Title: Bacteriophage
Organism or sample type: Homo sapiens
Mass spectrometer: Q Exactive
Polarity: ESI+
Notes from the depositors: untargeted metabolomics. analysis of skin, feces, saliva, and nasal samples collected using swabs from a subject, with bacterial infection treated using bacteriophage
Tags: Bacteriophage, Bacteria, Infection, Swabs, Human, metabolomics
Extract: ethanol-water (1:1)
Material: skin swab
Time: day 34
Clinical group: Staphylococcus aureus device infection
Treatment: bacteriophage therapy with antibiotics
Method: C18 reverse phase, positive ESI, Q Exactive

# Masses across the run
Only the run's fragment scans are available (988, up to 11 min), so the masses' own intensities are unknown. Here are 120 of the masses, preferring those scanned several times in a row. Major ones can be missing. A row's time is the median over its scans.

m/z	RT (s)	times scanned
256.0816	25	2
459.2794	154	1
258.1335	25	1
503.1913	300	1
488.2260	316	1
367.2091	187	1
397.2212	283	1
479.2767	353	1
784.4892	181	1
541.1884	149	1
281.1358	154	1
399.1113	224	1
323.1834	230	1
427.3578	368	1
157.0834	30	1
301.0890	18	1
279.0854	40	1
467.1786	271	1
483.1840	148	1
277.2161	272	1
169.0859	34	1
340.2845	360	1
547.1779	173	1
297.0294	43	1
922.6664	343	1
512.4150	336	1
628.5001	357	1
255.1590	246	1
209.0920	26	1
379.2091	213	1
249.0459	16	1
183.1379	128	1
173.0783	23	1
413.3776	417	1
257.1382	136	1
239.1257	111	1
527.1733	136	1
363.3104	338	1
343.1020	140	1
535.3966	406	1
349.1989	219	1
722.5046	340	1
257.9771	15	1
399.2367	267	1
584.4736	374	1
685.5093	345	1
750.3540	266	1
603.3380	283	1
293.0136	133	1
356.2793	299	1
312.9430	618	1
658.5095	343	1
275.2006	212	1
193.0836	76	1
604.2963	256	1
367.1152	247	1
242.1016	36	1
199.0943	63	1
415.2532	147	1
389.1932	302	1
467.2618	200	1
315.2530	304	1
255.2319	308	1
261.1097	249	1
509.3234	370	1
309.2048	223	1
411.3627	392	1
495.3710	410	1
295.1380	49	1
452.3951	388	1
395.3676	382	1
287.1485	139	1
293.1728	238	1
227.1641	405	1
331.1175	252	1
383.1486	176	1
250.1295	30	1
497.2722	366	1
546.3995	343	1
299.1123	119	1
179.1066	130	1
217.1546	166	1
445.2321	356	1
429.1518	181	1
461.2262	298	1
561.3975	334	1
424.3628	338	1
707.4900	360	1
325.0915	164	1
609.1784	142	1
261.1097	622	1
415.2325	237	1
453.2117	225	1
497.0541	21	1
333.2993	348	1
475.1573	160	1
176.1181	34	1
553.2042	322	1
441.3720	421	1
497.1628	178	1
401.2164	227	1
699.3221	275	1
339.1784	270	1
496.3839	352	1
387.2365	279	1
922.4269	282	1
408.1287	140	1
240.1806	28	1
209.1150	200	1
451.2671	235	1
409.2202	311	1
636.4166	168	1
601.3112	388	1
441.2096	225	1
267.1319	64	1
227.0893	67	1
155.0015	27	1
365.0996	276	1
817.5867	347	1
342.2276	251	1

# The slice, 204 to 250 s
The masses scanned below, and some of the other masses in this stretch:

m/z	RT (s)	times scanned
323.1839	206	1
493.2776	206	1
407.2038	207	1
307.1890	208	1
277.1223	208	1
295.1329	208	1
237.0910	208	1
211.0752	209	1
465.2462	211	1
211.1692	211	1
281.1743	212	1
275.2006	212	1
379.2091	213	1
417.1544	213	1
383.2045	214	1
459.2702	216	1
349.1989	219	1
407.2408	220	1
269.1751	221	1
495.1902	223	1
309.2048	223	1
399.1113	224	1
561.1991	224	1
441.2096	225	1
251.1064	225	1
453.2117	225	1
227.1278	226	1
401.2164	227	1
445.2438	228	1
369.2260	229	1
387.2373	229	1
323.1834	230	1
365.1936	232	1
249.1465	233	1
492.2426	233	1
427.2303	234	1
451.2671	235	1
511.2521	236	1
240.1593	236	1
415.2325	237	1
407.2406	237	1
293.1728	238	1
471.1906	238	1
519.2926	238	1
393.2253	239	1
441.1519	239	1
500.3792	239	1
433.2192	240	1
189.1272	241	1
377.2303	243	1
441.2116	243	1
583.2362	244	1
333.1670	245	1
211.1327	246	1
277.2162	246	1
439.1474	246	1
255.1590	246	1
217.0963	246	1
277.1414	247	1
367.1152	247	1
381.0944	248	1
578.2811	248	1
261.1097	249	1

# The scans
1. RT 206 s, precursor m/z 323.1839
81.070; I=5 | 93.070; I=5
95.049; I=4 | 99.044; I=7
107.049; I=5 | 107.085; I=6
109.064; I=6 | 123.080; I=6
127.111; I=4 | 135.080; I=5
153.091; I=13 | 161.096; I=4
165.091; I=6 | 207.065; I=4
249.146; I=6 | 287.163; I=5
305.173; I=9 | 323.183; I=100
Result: Neutral losses: H2O to 305.173, 2 H2O to 287.163. Fragments with one fitting formula: 153.091 C9H13O2+, 135.080 C9H11O+, 127.111 C8H15O+, 107.085 C8H11+, 107.049 C7H7O+, 99.044 C5H7O2+, 95.049 C6H7O+, 93.070 C7H9+, 81.070 C6H9+. No confident formula. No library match.

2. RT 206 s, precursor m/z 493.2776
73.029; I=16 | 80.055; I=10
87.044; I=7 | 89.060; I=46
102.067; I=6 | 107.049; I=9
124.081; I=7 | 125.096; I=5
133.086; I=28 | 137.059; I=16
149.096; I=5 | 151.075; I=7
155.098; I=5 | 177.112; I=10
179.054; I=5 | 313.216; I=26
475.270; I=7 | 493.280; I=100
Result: Fragments with one fitting formula: 149.096 C10H13O+, 133.086 C6H13O3+, 125.096 C8H13O+, 107.049 C7H7O+, 89.060 C4H9O2+, 87.044 C4H7O2+, 73.029 C3H5O2+. No confident formula. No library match.

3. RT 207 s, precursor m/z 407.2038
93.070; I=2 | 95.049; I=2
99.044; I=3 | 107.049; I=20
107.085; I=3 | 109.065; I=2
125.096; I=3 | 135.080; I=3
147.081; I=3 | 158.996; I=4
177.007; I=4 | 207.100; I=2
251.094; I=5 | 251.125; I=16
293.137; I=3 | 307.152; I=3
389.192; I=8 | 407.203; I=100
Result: Best ion formula, uncertain: C20H32NaO7+. Confidence 0.81.
Annotated peaks:
  407.203 = precursor
  307.152 = C15H24NaO5+
  293.137 = C14H22NaO5+
  251.125 = C12H20NaO4+
  147.081 = C10H11O+
  135.080 = C9H11O+
  125.096 = C8H13O+
  109.065 = C7H9O+
  107.085 = C8H11+
  107.049 = C7H7O+
  99.044 = C5H7O2+
  95.049 = C6H7O+
  93.070 = C7H9+

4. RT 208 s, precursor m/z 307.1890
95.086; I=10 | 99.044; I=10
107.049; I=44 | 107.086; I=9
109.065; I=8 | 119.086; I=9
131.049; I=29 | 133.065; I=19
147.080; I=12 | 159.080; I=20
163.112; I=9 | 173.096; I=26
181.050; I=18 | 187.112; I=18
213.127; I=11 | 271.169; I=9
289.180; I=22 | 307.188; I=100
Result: Neutral losses: H2O to 289.180, 2 H2O to 271.169. Fragments with one fitting formula: 163.112 C11H15O+, 119.086 C9H11+, 109.065 C7H9O+, 107.086 C8H11+, 107.049 C7H7O+, 99.044 C5H7O2+, 95.086 C7H11+. No confident formula. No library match.

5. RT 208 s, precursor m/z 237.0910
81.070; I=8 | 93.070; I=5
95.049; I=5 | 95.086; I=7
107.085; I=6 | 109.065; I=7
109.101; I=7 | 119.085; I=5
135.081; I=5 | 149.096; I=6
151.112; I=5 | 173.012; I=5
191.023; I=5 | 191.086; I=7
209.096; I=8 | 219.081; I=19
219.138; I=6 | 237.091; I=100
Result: The ion is C16H13O2+.

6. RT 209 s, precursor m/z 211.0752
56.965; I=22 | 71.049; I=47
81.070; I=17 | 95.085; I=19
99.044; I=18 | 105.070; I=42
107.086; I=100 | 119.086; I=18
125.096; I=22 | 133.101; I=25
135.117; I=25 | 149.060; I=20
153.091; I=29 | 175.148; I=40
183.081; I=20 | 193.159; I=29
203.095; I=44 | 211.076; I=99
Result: The ion is C14H11O2+.

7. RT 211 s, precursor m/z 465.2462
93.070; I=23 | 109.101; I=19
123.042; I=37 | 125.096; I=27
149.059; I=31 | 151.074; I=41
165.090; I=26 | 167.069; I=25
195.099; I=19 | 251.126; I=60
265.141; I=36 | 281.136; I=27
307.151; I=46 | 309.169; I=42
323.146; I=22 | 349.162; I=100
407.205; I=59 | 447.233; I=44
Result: Best ion formula, uncertain: C23H38NaO8+. This scan alone may not settle the call. Confidence 0.77.
Annotated peaks:
  407.205 = C20H32NaO7+ loss of C3H6O
  349.162 = C17H26NaO6+
  323.146 = C15H24NaO6+
  309.169 = C17H25O5+
  307.151 = C15H24NaO5+
  281.136 = C13H22NaO5+
  265.141 = C13H22NaO4+
  251.126 = C12H20NaO4+
  195.099 = C9H16NaO3+
  167.069 = C9H11O3+
  151.074 = C7H12NaO2+
  125.096 = C8H13O+
  123.042 = C5H8NaO2+
  109.101 = C8H13+
  93.070 = C7H9+

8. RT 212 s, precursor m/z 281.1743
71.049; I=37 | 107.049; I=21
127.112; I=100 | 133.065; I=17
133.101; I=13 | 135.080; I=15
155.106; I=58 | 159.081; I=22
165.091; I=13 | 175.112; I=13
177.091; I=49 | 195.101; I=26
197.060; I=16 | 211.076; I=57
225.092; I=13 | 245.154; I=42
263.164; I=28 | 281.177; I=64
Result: Neutral losses: H2O to 263.164, 2 H2O to 245.154. Fragments with one fitting formula: 165.091 C10H13O2+, 155.106 C9H15O2+, 135.080 C9H11O+, 133.101 C10H13+, 133.065 C9H9O+, 127.112 C8H15O+, 107.049 C7H7O+, 71.049 C4H7O+. No confident formula. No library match.

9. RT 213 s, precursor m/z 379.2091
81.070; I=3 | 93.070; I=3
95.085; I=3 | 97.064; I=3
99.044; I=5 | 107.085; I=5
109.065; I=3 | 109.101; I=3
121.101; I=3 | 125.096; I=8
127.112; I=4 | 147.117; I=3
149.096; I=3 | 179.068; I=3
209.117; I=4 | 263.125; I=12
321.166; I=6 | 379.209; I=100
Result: Best ion formula, uncertain: C19H32NaO6+. This scan alone may not settle the call. Confidence 0.86.
Annotated peaks:
  379.209 = precursor
  263.125 = C13H20NaO4+
  209.117 = C12H17O3+
  179.068 = C8H12NaO3+
  149.096 = C10H13O+
  147.117 = C11H15+
  127.112 = C8H15O+
  125.096 = C8H13O+
  121.101 = C9H13+
  109.101 = C8H13+
  109.065 = C7H9O+
  107.085 = C8H11+
  99.044 = C5H7O2+
  97.064 = C6H9O+
  95.085 = C7H11+
  93.070 = C7H9+
  81.070 = C6H9+

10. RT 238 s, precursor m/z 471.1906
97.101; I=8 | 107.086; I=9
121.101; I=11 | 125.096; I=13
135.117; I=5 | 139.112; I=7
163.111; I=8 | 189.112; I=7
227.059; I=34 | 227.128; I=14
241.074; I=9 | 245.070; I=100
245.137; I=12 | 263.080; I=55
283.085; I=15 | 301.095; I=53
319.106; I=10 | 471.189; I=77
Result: Fragments with one fitting formula: 139.112 C9H15O+, 135.117 C10H15+, 125.096 C8H13O+, 121.101 C9H13+, 107.086 C8H11+, 97.101 C7H13+. No confident formula. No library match.

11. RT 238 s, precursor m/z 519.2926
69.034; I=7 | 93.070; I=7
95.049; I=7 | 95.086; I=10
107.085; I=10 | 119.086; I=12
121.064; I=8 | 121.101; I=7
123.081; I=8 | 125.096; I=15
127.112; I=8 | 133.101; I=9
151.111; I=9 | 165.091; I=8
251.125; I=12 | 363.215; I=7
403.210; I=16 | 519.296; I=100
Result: Best ion formula, uncertain: C27H44NaO8+. Confidence 0.73.
Annotated peaks:
  519.296 = precursor
  403.210 = C21H32NaO6+
  363.215 = C19H32NaO5+
  251.125 = C12H20NaO4+
  165.091 = C10H13O2+
  151.111 = C10H15O+
  133.101 = C10H13+
  127.112 = C8H15O+
  125.096 = C8H13O+
  123.081 = C8H11O+
  121.101 = C9H13+
  121.064 = C8H9O+
  119.086 = C9H11+
  107.085 = C8H11+
  95.086 = C7H11+
  95.049 = C6H7O+
  93.070 = C7H9+
  69.034 = C4H5O+

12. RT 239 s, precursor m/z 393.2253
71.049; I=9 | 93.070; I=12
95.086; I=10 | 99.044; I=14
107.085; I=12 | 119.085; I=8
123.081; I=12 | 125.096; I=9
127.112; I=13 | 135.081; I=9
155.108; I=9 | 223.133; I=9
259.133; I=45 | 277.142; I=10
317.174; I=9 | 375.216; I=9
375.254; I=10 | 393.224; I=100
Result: Best ion formula, uncertain: C20H34NaO6+. This ion alone may not settle the call. Confidence 0.86.
Annotated peaks:
  393.224 = precursor
  223.133 = C13H19O3+
  155.108 = C9H15O2+
  135.081 = C9H11O+
  127.112 = C8H15O+
  125.096 = C8H13O+
  123.081 = C8H11O+
  119.085 = C9H11+
  107.085 = C8H11+
  99.044 = C5H7O2+
  95.086 = C7H11+
  93.070 = C7H9+
  71.049 = C4H7O+

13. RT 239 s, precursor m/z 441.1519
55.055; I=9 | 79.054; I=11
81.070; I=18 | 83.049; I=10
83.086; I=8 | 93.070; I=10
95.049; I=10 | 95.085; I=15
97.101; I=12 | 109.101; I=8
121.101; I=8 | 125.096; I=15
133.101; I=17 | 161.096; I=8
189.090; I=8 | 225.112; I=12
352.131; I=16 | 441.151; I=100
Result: Ion C22H26NaO8+, likely [M+Na]+ of C22H26O8; structure open. Confidence 0.71.
Annotated peaks:
  441.151 = precursor
  352.131 = C21H20O5+•
  225.112 = C12H17O4+
  189.090 = C12H13O2+
  161.096 = C11H13O+
  133.101 = C10H13+
  125.096 = C8H13O+
  121.101 = C9H13+
  109.101 = C8H13+
  97.101 = C7H13+
  95.085 = C7H11+
  95.049 = C6H7O+
  93.070 = C7H9+
  83.086 = C6H11+
  83.049 = C5H7O+
  81.070 = C6H9+
  79.054 = C6H7+
  55.055 = C4H7+

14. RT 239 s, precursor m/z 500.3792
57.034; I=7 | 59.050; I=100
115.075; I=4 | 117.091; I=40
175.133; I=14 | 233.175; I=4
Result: [M+NH4]+ of C24H50O9, probably PPG (8), CC(O)COC(C)COC(C)COC(C)COC(C)COC(C)COC(C)COC(C)CO. Confidence 0.72. Likely class: Organooxygen compounds.
Ranked candidates for C24H50O9 [M+NH4]+:
  PPG (8), CC(O)COC(C)COC(C)COC(C)COC(C)COC(C)COC(C)COC(C)CO (0.72)
  CC(O)COC(C)COC(C)COC(C)COCC(C)OCC(C)OCC(C)OCC(C)O (0.06)
  not listed (0.22)
Annotated peaks:
  233.175 = C12H25O4+
  175.133 = C9H19O3+
  117.091 = C6H13O2+
  115.075 = C6H11O2+
  59.050 = C3H7O+
  57.034 = C3H5O+

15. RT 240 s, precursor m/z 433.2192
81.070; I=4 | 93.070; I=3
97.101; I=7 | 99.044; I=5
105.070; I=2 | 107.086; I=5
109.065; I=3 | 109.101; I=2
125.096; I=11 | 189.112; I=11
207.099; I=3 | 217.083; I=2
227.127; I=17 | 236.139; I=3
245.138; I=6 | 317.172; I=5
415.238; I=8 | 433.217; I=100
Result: Ion C22H34NaO7+, likely [M+Na]+ of C22H34O7; structure open. This scan alone may not settle the call. Confidence 0.86.
Ranked candidates for C22H34O7 [M+Na]+:
  COC1C(OC(=O)C=CC(O)C(C)O)CCC2(CO2)C1C1(C)OC1CC=C(C)C (0.06)
  nigakihemiacetal A, COC1=CC(C)C2CC3OC(O)CC4C(C)(O)C(OC)C(O)C(C2(C)C1=O)C34C (0.05)
  COC1CC(C)C2C(O)C3OC(=O)CC4C(C)C(OC)C(O)C(C2(C)C1=O)C43C (0.03)
  not listed (0.86)
Annotated peaks:
  433.217 = precursor
  317.172 = C17H26NaO4+
  245.138 = C12H21O5+
  227.127 = C12H19O4+
  217.083 = C11H14NaO3+
  207.099 = C10H16NaO3+
  189.112 = C9H17O4+
  125.096 = C8H13O+
  109.101 = C8H13+
  109.065 = C7H9O+
  107.086 = C8H11+
  105.070 = C8H9+
  99.044 = C5H7O2+
  97.101 = C7H13+
  93.070 = C7H9+
  81.070 = C6H9+

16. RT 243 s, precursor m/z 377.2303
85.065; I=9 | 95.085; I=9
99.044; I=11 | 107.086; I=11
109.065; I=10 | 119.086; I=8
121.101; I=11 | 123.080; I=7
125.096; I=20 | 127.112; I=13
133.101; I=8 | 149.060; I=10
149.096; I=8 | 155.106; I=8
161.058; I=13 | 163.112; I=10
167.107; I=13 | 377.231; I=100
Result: Best ion formula, uncertain: C22H33O5+. Confidence 0.84.
Annotated peaks:
  377.231 = precursor
  167.107 = C10H15O2+
  163.112 = C11H15O+
  155.106 = C9H15O2+
  149.096 = C10H13O+
  149.060 = C9H9O2+
  133.101 = C10H13+
  127.112 = C8H15O+
  125.096 = C8H13O+
  123.080 = C8H11O+
  121.101 = C9H13+
  119.086 = C9H11+
  109.065 = C7H9O+
  107.086 = C8H11+
  99.044 = C5H7O2+
  95.085 = C7H11+
  85.065 = C5H9O+

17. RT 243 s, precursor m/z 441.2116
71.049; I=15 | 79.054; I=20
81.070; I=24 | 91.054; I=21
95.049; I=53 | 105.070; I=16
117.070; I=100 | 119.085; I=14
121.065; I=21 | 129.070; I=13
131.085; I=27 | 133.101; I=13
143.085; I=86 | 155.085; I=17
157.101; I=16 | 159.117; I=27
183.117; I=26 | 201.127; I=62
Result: Ion C22H33O9+, likely [M+H]+ of C22H32O9; structure open. Confidence 0.86.
Annotated peaks:
  201.127 = C14H17O+
  183.117 = C14H15+
  159.117 = C12H15+
  157.101 = C12H13+
  155.085 = C12H11+
  143.085 = C11H11+
  133.101 = C10H13+
  131.085 = C10H11+
  129.070 = C10H9+
  121.065 = C8H9O+
  119.085 = C9H11+
  117.070 = C9H9+
  105.070 = C8H9+
  95.049 = C6H7O+
  91.054 = C7H7+
  81.070 = C6H9+
  79.054 = C6H7+
  71.049 = C4H7O+

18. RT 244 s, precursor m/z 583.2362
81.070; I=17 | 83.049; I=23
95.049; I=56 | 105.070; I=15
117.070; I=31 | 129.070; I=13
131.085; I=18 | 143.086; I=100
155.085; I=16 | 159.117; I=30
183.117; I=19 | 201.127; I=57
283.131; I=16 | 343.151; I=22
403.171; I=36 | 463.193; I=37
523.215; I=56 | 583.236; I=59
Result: Best ion formula, uncertain: C26H40NaO13+. Confidence 0.74.
Annotated peaks:
  583.236 = precursor
  523.215 = C24H36NaO11+ loss of C2H4O2
  463.193 = C22H32NaO9+
  343.151 = C18H24NaO5+
  283.131 = C16H20NaO3+
  201.127 = C14H17O+
  183.117 = C14H15+
  159.117 = C12H15+
  155.085 = C12H11+
  143.086 = C11H11+
  131.085 = C10H11+
  129.070 = C10H9+
  117.070 = C9H9+
  105.070 = C8H9+
  95.049 = C6H7O+
  83.049 = C5H7O+
  81.070 = C6H9+

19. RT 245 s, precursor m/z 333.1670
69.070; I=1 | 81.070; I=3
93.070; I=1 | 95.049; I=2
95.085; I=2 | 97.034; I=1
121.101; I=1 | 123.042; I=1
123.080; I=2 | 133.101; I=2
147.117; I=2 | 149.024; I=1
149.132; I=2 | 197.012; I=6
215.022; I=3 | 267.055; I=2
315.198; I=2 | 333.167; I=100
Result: Best ion formula, uncertain: C17H26NaO5+. Confidence 0.57.
Annotated peaks:
  333.167 = precursor
  149.132 = C11H17+
  149.024 = C8H5O3+
  147.117 = C11H15+
  133.101 = C10H13+
  123.080 = C8H11O+
  123.042 = C5H8NaO2+
  121.101 = C9H13+
  95.085 = C7H11+
  95.049 = C6H7O+
  93.070 = C7H9+
  81.070 = C6H9+
  69.070 = C5H9+

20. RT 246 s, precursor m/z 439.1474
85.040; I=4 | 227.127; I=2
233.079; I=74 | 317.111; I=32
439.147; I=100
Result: Ion C21H24N2NaO7+, likely [M+Na]+ of C21H24N2O7; structure open. Confidence 0.85.
Annotated peaks:
  439.147 = precursor
  317.111 = C14H18N2NaO5+
  233.079 = C11H14NaO4+
  85.040 = C3H5N2O+

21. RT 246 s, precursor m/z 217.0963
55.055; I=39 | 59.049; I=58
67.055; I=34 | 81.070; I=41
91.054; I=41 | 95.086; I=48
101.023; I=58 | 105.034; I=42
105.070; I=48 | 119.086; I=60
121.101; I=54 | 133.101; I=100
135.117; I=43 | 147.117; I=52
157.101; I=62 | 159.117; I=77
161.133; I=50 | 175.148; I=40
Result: Fragments with one fitting formula: 133.101 C10H13+, 121.101 C9H13+, 119.086 C9H11+, 105.070 C8H9+, 95.086 C7H11+, 91.054 C7H7+, 81.070 C6H9+, 67.055 C5H7+, 59.049 C3H7O+, 55.055 C4H7+. No confident formula. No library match.

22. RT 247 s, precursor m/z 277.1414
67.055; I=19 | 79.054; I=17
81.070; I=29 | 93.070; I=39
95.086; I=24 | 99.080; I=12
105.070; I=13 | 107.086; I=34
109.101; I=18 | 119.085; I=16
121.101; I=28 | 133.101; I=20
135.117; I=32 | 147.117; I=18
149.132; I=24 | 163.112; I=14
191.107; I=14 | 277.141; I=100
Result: Ion C14H22NaO4+, likely [M+Na]+ of C14H22O4; structure open. Confidence 0.88.
Annotated peaks:
  277.141 = precursor
  191.107 = C12H15O2+
  163.112 = C11H15O+
  149.132 = C11H17+
  147.117 = C11H15+
  135.117 = C10H15+
  133.101 = C10H13+
  121.101 = C9H13+
  119.085 = C9H11+
  109.101 = C8H13+
  107.086 = C8H11+
  105.070 = C8H9+
  99.080 = C6H11O+
  95.086 = C7H11+
  93.070 = C7H9+
  81.070 = C6H9+
  79.054 = C6H7+
  67.055 = C5H7+

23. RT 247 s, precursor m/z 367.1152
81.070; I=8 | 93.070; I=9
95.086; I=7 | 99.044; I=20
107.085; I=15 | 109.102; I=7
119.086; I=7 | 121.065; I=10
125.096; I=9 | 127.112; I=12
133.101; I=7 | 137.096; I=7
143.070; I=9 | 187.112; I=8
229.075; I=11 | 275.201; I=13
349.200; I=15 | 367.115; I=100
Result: Best ion formula, uncertain: C19H20NaO6+. This scan alone may not settle the call. Confidence 0.74.
Annotated peaks:
  367.115 = precursor
  187.112 = C13H15O+
  143.070 = C7H11O3+
  137.096 = C9H13O+
  133.101 = C10H13+
  127.112 = C8H15O+
  125.096 = C8H13O+
  121.065 = C8H9O+
  119.086 = C9H11+
  109.102 = C8H13+
  107.085 = C8H11+
  99.044 = C5H7O2+
  95.086 = C7H11+
  93.070 = C7H9+
  81.070 = C6H9+

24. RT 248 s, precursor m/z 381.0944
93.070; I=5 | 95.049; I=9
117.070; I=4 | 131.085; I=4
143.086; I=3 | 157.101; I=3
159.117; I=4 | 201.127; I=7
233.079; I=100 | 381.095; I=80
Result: Ion C19H18NaO7+, likely [M+Na]+ of C19H18O7; structure open. This scan alone may not settle the call. Confidence 0.72.
Annotated peaks:
  381.095 = precursor
  233.079 = C11H14NaO4+
  117.070 = C9H9+
  95.049 = C6H7O+
  93.070 = C7H9+

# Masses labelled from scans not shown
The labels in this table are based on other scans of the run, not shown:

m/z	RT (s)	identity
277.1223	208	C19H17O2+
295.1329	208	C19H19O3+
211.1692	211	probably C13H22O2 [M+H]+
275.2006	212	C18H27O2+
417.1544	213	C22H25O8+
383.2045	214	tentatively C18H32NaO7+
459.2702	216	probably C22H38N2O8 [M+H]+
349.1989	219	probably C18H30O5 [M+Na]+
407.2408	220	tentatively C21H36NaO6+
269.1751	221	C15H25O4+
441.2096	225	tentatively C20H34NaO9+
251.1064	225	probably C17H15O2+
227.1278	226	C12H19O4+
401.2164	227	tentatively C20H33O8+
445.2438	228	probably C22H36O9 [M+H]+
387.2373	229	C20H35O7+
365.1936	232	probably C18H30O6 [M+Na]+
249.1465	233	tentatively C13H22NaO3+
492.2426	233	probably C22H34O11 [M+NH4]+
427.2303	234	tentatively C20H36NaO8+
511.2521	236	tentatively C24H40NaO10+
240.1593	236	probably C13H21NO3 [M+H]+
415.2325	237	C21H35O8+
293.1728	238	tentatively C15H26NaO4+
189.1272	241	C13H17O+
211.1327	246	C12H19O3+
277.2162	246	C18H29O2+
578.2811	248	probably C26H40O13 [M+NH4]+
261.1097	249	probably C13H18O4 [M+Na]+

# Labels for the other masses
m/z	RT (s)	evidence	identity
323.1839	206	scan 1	unknown
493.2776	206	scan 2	unknown
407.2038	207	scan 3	tentatively C20H32NaO7+
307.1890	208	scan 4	unknown
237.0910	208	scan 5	probably C16H13O2+
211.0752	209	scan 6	probably C14H11O2+
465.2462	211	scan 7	tentatively C23H38NaO8+
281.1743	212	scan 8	unknown
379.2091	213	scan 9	tentatively C19H32NaO6+
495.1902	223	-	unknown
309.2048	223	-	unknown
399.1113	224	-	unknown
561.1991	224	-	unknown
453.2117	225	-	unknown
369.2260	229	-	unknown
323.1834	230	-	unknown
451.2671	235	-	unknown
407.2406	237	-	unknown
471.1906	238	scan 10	unknown
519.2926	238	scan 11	tentatively C27H44NaO8+
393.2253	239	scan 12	tentatively C20H34NaO6+
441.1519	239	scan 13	probably C22H26O8 [M+Na]+
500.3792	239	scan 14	likely PPG (8), C24H50O9 [M+NH4]+, usually a lab contaminant
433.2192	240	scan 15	probably C22H34O7 [M+Na]+
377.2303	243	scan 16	tentatively C22H33O5+
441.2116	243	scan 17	probably C22H32O9 [M+H]+
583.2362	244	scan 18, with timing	probably [M+Na]+ of the molecule that gives 578.2811 (C26H40O13)
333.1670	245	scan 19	tentatively C17H26NaO5+
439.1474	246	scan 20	probably C21H24N2O7 [M+Na]+
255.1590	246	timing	probably [M+H]+ of the molecule that gives 277.1414 (C14H22O4)
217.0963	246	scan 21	unknown
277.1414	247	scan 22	probably C14H22O4 [M+Na]+
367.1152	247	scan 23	tentatively C19H20NaO6+
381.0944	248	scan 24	probably C19H18O7 [M+Na]+

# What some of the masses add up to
- At 247 s, 2 masses probably come from one molecule, C14H22O4: 277.1414 [M+Na]+ and 255.1590 [M+H]+.
- At 248 s, 2 masses probably come from one molecule, C26H40O13: 578.2811 [M+NH4]+ and 583.2362 [M+Na]+.